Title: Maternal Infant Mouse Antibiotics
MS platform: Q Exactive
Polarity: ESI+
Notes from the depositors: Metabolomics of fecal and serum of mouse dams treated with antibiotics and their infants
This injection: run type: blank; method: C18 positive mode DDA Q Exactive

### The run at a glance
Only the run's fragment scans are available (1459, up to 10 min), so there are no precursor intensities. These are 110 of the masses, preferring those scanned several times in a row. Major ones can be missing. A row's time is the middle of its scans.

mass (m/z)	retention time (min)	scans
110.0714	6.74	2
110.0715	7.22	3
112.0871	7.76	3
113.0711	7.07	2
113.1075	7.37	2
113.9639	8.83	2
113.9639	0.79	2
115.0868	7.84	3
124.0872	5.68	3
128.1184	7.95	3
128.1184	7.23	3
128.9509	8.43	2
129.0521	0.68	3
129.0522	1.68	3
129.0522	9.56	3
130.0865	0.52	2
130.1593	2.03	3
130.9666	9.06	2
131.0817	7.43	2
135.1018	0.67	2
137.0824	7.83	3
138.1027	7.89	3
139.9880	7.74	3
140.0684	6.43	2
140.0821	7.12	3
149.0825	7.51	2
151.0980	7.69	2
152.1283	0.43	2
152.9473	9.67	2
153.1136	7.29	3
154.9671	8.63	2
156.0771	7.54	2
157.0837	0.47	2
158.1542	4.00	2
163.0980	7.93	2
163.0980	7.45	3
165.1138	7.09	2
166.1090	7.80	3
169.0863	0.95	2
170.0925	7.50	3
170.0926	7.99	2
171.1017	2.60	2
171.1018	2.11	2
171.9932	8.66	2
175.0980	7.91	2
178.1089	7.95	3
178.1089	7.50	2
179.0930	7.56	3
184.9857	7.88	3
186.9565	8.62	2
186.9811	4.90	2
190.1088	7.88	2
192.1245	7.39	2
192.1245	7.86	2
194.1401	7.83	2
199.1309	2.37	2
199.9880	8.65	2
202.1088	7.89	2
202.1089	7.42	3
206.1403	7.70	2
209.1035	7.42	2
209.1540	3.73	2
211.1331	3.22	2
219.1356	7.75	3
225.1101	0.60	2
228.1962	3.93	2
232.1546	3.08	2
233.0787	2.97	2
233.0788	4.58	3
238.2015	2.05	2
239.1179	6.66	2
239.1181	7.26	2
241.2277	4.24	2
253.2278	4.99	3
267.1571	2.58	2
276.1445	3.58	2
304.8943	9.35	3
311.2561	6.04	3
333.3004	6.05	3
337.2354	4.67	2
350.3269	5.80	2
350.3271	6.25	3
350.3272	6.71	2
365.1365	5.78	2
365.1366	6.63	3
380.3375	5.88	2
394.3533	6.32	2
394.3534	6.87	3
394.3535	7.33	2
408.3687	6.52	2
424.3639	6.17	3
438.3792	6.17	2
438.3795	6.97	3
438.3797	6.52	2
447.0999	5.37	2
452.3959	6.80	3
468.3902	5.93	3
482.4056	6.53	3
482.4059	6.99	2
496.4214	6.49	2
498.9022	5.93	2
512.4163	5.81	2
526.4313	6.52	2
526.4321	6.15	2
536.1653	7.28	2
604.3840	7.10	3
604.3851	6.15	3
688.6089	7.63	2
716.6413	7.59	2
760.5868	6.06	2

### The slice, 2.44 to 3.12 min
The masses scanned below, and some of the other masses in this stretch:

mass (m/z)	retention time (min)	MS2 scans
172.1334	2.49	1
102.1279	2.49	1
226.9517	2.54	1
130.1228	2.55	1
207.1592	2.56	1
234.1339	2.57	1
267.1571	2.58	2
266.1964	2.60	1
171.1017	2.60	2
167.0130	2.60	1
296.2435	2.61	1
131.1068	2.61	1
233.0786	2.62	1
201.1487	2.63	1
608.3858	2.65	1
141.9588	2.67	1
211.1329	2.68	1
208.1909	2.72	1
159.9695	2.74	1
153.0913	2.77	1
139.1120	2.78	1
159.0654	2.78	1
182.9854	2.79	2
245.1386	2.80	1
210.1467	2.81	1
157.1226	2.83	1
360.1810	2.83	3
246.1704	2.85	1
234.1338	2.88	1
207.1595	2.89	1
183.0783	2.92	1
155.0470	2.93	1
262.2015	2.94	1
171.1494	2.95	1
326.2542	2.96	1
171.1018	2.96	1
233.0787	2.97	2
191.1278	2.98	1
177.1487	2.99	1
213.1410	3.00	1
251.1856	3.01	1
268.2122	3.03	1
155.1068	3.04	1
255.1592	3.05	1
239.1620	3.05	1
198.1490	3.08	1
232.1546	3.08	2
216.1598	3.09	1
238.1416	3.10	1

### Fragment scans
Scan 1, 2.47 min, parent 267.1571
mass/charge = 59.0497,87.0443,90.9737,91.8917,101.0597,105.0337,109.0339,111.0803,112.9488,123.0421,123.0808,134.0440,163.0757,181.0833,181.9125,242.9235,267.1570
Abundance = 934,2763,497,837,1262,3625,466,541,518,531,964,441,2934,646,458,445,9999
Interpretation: Ion C13H24NaO4+, likely [M+Na]+ of C13H24O4; structure open. Another ion of the same compound would help confirm this.
Annotated peaks:
  267.1570: precursor
  181.0833: C8H14NaO3+
  123.0808: C8H11O+
  123.0421: C5H8NaO2+
  111.0803: C7H11O+
  105.0337: C7H5O+
  101.0597: C5H9O2+
  87.0443: C4H7O2+
  59.0497: C3H7O+

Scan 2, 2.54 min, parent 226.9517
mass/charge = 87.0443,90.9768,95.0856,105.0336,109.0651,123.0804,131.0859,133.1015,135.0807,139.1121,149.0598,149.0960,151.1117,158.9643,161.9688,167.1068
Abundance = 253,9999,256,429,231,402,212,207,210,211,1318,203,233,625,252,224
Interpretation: Likely salt cluster ion.

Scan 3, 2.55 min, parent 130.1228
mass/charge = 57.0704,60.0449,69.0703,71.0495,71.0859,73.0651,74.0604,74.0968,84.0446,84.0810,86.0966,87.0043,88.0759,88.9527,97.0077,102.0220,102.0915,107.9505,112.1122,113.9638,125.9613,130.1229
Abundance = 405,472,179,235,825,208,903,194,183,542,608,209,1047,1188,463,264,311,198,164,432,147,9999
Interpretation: Ion C7H16NO+, likely [M+H]+ of C7H15NO; structure open.
Annotated peaks:
  130.1229: precursor
  112.1122: C7H14N+
  102.0915: C5H12NO+
  88.0759: C4H10NO+
  86.0966: C5H12N+
  84.0810: C5H10N+
  74.0968: C4H12N+
  74.0604: C3H8NO+
  73.0651: C4H9O+
  71.0859: C5H11+
  71.0495: C4H7O+
  69.0703: C5H9+
  60.0449: C2H6NO+
  57.0704: C4H9+

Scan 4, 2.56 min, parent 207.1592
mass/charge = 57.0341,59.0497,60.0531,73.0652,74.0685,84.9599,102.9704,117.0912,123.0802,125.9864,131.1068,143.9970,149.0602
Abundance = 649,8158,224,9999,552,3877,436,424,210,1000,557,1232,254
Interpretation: Ion C10H23O4+, likely [M+H]+ of C10H22O4; structure open. Likely class: Organooxygen compounds.
Chance of each structure for C10H22O4 [M+H]+:
  3-[3-(3-methoxypropoxy)propoxy]propan-1-ol, COCCCOCCCOCCCO: 18%
  COCC(C)OCC(C)OCC(C)O: 12%
  other: 70%
Annotated peaks:
  131.1068: C7H15O2+
  117.0912: C6H13O2+
  73.0652: C4H9O+
  59.0497: C3H7O+
  57.0341: C3H5O+

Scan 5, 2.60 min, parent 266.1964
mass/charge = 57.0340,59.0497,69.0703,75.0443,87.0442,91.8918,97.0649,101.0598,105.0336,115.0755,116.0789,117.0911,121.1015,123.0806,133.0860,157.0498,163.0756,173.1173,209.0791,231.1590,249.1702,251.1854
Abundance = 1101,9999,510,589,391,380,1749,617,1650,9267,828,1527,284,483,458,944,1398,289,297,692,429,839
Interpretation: Ion C12H28NO5+, likely [M+NH4]+ of C12H24O5; structure open. Likely class: Organooxygen compounds.
Annotated peaks:
  249.1702: C12H25O5+
  231.1590: C12H23O4+
  133.0860: C6H13O3+
  123.0806: C8H11O+
  117.0911: C6H13O2+
  115.0755: C6H11O2+
  105.0336: C7H5O+
  101.0598: C5H9O2+
  97.0649: C6H9O+
  75.0443: C3H7O2+
  69.0703: C5H9+
  59.0497: C3H7O+
  57.0340: C3H5O+

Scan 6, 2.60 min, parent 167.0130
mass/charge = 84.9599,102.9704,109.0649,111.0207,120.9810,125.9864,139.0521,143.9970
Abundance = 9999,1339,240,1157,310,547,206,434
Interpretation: Likely inorganic or metal-containing ion.

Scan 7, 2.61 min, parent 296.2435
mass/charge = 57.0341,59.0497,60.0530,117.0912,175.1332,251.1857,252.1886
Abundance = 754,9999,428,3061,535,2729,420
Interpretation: Ion C14H34NO5+, likely [M+NH4]+ of C14H30O5; structure open.
Chance of each structure for C14H30O5 [M+NH4]+:
  CCOCC(C)OCC(C)OCC(C)OCC(C)O: 27%
  2-[2-[2-(2-ethoxypropoxy)propoxy]propoxy]propan-1-ol, CCOC(C)COC(C)COC(C)COC(C)CO: 8%
  CCOCCCOCCCOCCCOCCCO (in silico): 3%
  other: 62%
Annotated peaks:
  251.1857: C12H27O5+
  117.0912: C6H13O2+
  59.0497: C3H7O+
  57.0341: C3H5O+

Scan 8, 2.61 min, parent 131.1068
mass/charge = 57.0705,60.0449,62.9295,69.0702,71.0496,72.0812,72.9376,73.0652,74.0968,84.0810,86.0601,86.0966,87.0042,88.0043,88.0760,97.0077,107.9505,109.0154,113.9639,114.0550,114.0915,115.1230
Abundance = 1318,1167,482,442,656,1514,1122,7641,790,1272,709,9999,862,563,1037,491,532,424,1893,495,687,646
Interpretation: Fragments with one fitting formula: 88.0760 C4H10NO+, 86.0966 C5H12N+, 86.0601 C4H8NO+, 84.0810 C5H10N+, 74.0968 C4H12N+, 73.0652 C4H9O+, 72.0812 C4H10N+, 71.0496 C4H7O+, 60.0449 C2H6NO+, 57.0705 C4H9+. Commonly read as 86.0966 (leucine or isoleucine immonium), though other structures fit. No formula scored well. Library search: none.

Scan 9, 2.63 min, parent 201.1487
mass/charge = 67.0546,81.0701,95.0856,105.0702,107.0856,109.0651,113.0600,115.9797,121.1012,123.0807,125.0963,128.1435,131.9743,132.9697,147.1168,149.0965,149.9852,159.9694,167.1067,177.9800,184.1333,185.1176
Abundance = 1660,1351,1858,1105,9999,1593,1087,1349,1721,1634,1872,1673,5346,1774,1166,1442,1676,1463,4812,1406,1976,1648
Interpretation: Ion C11H21O3+, likely [M+H]+ of C11H20O3; structure open.
Annotated peaks:
  185.1176: C10H17O3+
  167.1067: C10H15O2+
  149.0965: C10H13O+
  147.1168: C11H15+
  125.0963: C8H13O+
  123.0807: C8H11O+
  121.1012: C9H13+
  113.0600: C6H9O2+
  109.0651: C7H9O+
  107.0856: C8H11+
  105.0702: C8H9+
  95.0856: C7H11+
  81.0701: C6H9+
  67.0546: C5H7+

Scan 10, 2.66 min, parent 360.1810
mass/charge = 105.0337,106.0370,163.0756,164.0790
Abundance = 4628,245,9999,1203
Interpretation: [M+NH4]+ of C20H22O5; best candidate, uncertain: Di(propylene glycol) dibenzoate, CC(COCC(C)OC(=O)c1ccccc1)OC(=O)c1ccccc1. Likely class: Benzene and substituted derivatives.
Chance of each structure for C20H22O5 [M+NH4]+:
  Di(propylene glycol) dibenzoate, CC(COCC(C)OC(=O)c1ccccc1)OC(=O)c1ccccc1: 63%
  2-(2-benzoyloxypropoxy)propyl benzoate, CC(COC(=O)c1ccccc1)OCC(C)OC(=O)c1ccccc1: 14%
  2-(1-benzoyloxypropan-2-yloxy)propyl benzoate, CC(COC(=O)c1ccccc1)OC(C)COC(=O)c1ccccc1: 6%
  3-(3-benzoyloxypropoxy)propyl benzoate, O=C(OCCCOCCCOC(=O)c1ccccc1)c1ccccc1: 4%
  other: 13%
Annotated peaks:
  163.0756: C10H11O2+
  105.0337: C7H5O+

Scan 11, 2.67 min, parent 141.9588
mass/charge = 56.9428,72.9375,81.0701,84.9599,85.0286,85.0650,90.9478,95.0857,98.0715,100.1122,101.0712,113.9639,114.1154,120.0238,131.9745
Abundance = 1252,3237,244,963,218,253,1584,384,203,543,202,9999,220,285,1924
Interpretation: Likely inorganic or metal-containing ion.

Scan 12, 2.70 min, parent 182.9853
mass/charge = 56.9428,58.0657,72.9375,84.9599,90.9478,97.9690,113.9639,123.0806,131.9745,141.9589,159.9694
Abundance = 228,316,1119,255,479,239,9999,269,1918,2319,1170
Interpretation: Likely inorganic or metal-containing ion.

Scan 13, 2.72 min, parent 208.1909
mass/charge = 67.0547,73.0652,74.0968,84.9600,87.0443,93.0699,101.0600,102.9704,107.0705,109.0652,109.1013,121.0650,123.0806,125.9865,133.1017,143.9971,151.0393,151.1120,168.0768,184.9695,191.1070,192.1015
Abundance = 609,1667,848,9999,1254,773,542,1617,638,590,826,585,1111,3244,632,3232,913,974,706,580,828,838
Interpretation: Ion formula probably C10H26NO3+. This scan alone may not settle the call. Some main peaks are unassigned, so the spectrum may be mixed.

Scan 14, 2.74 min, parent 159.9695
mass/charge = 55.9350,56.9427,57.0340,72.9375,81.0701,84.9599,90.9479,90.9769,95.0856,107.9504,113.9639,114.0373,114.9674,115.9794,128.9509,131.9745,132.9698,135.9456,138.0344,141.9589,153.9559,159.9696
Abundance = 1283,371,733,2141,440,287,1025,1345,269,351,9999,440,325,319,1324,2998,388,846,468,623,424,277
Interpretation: Likely inorganic or metal-containing ion.

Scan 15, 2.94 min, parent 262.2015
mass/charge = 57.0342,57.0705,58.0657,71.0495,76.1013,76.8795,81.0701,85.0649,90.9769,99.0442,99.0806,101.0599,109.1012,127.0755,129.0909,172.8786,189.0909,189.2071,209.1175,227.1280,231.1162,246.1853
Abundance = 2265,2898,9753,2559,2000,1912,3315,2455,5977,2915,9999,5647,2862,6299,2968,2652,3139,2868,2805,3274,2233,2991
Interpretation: Ion C13H28NO4+, likely [M+H]+ of C13H27NO4; structure open.
Annotated peaks:
  129.0909: C7H13O2+
  127.0755: C7H11O2+
  109.1012: C8H13+
  101.0599: C5H9O2+
  99.0806: C6H11O+
  99.0442: C5H7O2+
  85.0649: C5H9O+
  81.0701: C6H9+
  71.0495: C4H7O+
  58.0657: C3H8N+
  57.0705: C4H9+
  57.0342: C3H5O+

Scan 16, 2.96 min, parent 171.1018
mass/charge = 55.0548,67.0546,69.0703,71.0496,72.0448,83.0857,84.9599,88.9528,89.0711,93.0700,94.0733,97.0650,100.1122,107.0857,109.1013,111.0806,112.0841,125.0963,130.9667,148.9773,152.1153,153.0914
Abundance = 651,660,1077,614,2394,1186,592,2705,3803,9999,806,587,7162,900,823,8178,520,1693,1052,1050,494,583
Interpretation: Composition C9H15O3+; not identified further.
Annotated peaks:
  153.0914: C9H13O2+
  125.0963: C8H13O+
  111.0806: C7H11O+
  109.1013: C8H13+
  107.0857: C8H11+
  97.0650: C6H9O+
  93.0700: C7H9+
  83.0857: C6H11+
  71.0496: C4H7O+
  69.0703: C5H9+
  67.0546: C5H7+
  55.0548: C4H7+

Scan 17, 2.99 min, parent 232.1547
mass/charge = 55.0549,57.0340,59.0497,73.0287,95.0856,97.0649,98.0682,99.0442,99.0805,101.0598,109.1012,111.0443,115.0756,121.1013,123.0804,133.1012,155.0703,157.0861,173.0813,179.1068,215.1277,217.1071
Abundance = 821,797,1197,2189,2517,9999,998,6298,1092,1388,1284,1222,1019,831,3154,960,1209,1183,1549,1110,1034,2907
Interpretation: Composition C11H22NO4+; not identified further.
Annotated peaks:
  215.1277: C11H19O4+
  179.1068: C11H15O2+
  173.0813: C8H13O4+
  157.0861: C8H13O3+
  155.0703: C8H11O3+
  133.1012: C10H13+
  123.0804: C8H11O+
  121.1013: C9H13+
  115.0756: C6H11O2+
  111.0443: C6H7O2+
  109.1012: C8H13+
  101.0598: C5H9O2+
  99.0805: C6H11O+
  99.0442: C5H7O2+
  97.0649: C6H9O+
  95.0856: C7H11+
  73.0287: C3H5O2+
  59.0497: C3H7O+
  57.0340: C3H5O+
  55.0549: C4H7+

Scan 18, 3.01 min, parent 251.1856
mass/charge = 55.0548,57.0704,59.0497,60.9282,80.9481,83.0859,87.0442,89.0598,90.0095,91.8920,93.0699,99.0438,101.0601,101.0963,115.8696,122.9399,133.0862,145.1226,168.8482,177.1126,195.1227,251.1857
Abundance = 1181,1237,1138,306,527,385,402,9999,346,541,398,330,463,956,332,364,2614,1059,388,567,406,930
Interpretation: C12H26O5, [M+H]+: Tetraethyleneglycol monobutyl ether or an isomer (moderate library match). CCCCOCCOCCOCCOCCO.
Annotated peaks:
  251.1857: precursor
  195.1227: C8H19O5+
  177.1126: C8H17O4+
  145.1226: C8H17O2+
  133.0862: C6H13O3+
  101.0963: C6H13O+
  89.0598: C4H9O2+
  87.0442: C4H7O2+
  83.0859: C6H11+
  59.0497: C3H7O+
  57.0704: C4H9+
  55.0548: C4H7+

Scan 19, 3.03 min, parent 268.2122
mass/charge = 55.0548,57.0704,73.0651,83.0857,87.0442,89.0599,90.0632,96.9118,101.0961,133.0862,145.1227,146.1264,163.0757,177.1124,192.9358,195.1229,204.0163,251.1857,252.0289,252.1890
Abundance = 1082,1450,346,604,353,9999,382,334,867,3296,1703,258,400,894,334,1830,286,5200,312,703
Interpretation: Elutes with scan 18, and the two masses fit one molecule, C12H26O5, as [M+H]+ there and [M+NH4]+ here. [M+NH4]+ of C12H26O5, probably Tetraethyleneglycol monobutyl ether, CCCCOCCOCCOCCOCCO. Likely class: Organooxygen compounds.
Chance of each structure for C12H26O5 [M+NH4]+:
  Tetraethyleneglycol monobutyl ether, CCCCOCCOCCOCCOCCO: 89%
  other: 11%
Annotated peaks:
  251.1857: C12H27O5+
  195.1229: C8H19O5+ (*OCCOCCOCCOCCO)
  145.1227: C8H17O2+ (*CCOCCOCCCC)
  133.0862: C6H13O3+ (*CCOCCOCCO)
  101.0961: C6H13O+ (*CCOCCCC)
  89.0599: C4H9O2+ (*CCOCCO)
  83.0857: C6H11+
  57.0704: C4H9+ (*CCCC)
  55.0548: C4H7+

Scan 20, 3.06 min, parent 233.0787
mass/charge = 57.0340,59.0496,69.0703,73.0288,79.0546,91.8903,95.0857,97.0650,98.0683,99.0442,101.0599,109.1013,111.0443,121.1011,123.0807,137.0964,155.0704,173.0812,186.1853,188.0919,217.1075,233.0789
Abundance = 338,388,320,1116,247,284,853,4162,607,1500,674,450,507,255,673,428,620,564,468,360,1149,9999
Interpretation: Ion C11H14NaO4+, likely [M+Na]+ of C11H14O4; structure open. Likely class: Benzene and substituted derivatives. Another ion of the same compound would help confirm this.
Annotated peaks:
  233.0789: precursor
  173.0812: C8H13O4+
  155.0704: C8H11O3+
  137.0964: C9H13O+
  123.0807: C8H11O+
  121.1011: C9H13+
  111.0443: C6H7O2+
  109.1013: C8H13+
  101.0599: C5H9O2+
  99.0442: C5H7O2+
  97.0650: C6H9O+
  95.0857: C7H11+
  79.0546: C6H7+
  73.0288: C3H5O2+
  69.0703: C5H9+
  59.0496: C3H7O+
  57.0340: C3H5O+

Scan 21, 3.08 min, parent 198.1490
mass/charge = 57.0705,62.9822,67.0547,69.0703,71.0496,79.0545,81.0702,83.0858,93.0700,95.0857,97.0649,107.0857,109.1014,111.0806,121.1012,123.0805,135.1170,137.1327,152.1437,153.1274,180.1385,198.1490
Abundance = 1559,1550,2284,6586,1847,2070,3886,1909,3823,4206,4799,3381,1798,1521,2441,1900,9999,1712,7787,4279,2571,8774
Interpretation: Composition C11H20NO2+; not identified further.
Annotated peaks:
  198.1490: precursor
  180.1385: C11H18NO+
  153.1274: C10H17O+
  152.1437: C10H18N+
  137.1327: C10H17+
  135.1170: C10H15+
  123.0805: C8H11O+
  121.1012: C9H13+
  111.0806: C7H11O+
  109.1014: C8H13+
  107.0857: C8H11+
  97.0649: C6H9O+
  95.0857: C7H11+
  93.0700: C7H9+
  83.0858: C6H11+
  81.0702: C6H9+
  79.0545: C6H7+
  71.0496: C4H7O+
  69.0703: C5H9+
  67.0547: C5H7+
  57.0705: C4H9+

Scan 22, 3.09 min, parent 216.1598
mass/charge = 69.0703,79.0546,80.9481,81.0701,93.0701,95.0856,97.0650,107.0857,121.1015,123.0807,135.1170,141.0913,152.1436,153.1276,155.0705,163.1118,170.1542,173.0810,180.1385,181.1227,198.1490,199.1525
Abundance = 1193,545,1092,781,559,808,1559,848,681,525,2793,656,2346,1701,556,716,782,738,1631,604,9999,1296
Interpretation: Ion C11H22NO3+, likely [M+H]+ of C11H21NO3; structure open.
Chance of each structure for C11H21NO3 [M+H]+:
  11-amino-11-oxoundecanoic acid, NC(=O)CCCCCCCCCC(=O)O (in silico): 19%
  11-amino-2-oxoundecanoic acid, NCCCCCCCCCC(=O)C(=O)O: 3%
  other: 78%
Annotated peaks:
  198.1490: C11H20NO2+
  181.1227: C11H17O2+
  180.1385: C11H18NO+
  170.1542: C10H20NO+
  163.1118: C11H15O+
  153.1276: C10H17O+
  152.1436: C10H18N+
  141.0913: C8H13O2+
  135.1170: C10H15+
  123.0807: C8H11O+
  121.1015: C9H13+
  107.0857: C8H11+
  97.0650: C6H9O+
  95.0856: C7H11+
  93.0701: C7H9+
  81.0701: C6H9+
  79.0546: C6H7+
  69.0703: C5H9+

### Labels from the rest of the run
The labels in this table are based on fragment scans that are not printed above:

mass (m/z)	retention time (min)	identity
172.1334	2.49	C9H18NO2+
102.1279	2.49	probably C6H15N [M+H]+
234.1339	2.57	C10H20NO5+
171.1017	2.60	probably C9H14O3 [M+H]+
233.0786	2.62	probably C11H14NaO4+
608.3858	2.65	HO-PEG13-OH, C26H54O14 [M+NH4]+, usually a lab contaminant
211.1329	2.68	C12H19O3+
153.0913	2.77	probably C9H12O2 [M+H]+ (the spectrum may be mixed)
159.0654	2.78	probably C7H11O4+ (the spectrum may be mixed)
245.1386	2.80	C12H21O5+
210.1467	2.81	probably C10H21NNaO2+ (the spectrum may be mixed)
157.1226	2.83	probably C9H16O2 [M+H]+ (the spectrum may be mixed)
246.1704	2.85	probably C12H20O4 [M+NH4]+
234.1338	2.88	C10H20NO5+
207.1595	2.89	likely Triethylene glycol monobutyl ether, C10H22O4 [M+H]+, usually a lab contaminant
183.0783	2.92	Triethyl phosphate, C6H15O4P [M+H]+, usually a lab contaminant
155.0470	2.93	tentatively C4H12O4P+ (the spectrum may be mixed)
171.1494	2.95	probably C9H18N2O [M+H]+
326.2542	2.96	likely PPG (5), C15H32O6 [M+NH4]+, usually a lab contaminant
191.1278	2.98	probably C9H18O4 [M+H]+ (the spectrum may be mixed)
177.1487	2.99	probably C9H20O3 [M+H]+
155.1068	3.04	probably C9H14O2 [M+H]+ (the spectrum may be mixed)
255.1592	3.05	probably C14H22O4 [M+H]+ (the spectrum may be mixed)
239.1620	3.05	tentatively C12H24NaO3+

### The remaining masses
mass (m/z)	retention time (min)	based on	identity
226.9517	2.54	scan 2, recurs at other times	probably a salt cluster ion (perhaps background, or a peak's tail)
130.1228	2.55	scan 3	probably C7H15NO [M+H]+
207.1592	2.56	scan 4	probably C10H22O4 [M+H]+
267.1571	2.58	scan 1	probably C13H24O4 [M+Na]+
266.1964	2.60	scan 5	probably C12H24O5 [M+NH4]+
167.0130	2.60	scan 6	probably an inorganic or metal-containing ion
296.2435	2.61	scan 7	probably C14H30O5 [M+NH4]+
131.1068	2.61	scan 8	not assigned
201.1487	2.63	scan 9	probably C11H20O3 [M+H]+
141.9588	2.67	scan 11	probably an inorganic or metal-containing ion
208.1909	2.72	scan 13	tentatively C10H26NO3+ (the spectrum may be mixed)
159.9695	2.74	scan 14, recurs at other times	probably an inorganic or metal-containing ion (perhaps background, or a peak's tail)
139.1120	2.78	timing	probably [M+H-H2O]+ of the molecule that gives 157.1226 (C9H16O2)
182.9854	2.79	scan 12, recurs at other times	probably an inorganic or metal-containing ion (perhaps background, or a peak's tail)
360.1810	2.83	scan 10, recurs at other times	tentatively Di(propylene glycol) dibenzoate, C20H22O5 [M+NH4]+, usually a lab contaminant (perhaps background, or a peak's tail)
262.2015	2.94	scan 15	probably C13H27NO4 [M+H]+
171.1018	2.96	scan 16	C9H15O3+
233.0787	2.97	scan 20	probably C11H14O4 [M+Na]+
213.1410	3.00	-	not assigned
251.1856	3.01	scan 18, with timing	probably [M+H]+ of the molecule that gives 268.2122 (likely Tetraethyleneglycol monobutyl ether), usually a lab contaminant
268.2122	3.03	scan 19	likely Tetraethyleneglycol monobutyl ether, C12H26O5 [M+NH4]+, usually a lab contaminant
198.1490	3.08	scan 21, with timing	probably [M+H-H2O]+ of the molecule that gives 216.1598 (C11H21NO3)
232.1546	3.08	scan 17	C11H22NO4+
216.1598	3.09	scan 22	probably C11H21NO3 [M+H]+
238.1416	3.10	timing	probably [M+Na]+ of the molecule that gives 216.1598 (C11H21NO3)

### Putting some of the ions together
- At 2.83 min, 2 masses probably come from one molecule, C9H16O2: 157.1226 [M+H]+ and 139.1120 [M+H-H2O]+.
- At 3.03 min, 2 masses probably come from one molecule, likely Tetraethyleneglycol monobutyl ether (C12H26O5), usually a lab contaminant: 268.2122 [M+NH4]+ and 251.1856 [M+H]+.
- At 3.09 min, 3 masses probably come from one molecule, C11H21NO3: 216.1598 [M+H]+, 238.1416 [M+Na]+ and 198.1490 [M+H-H2O]+.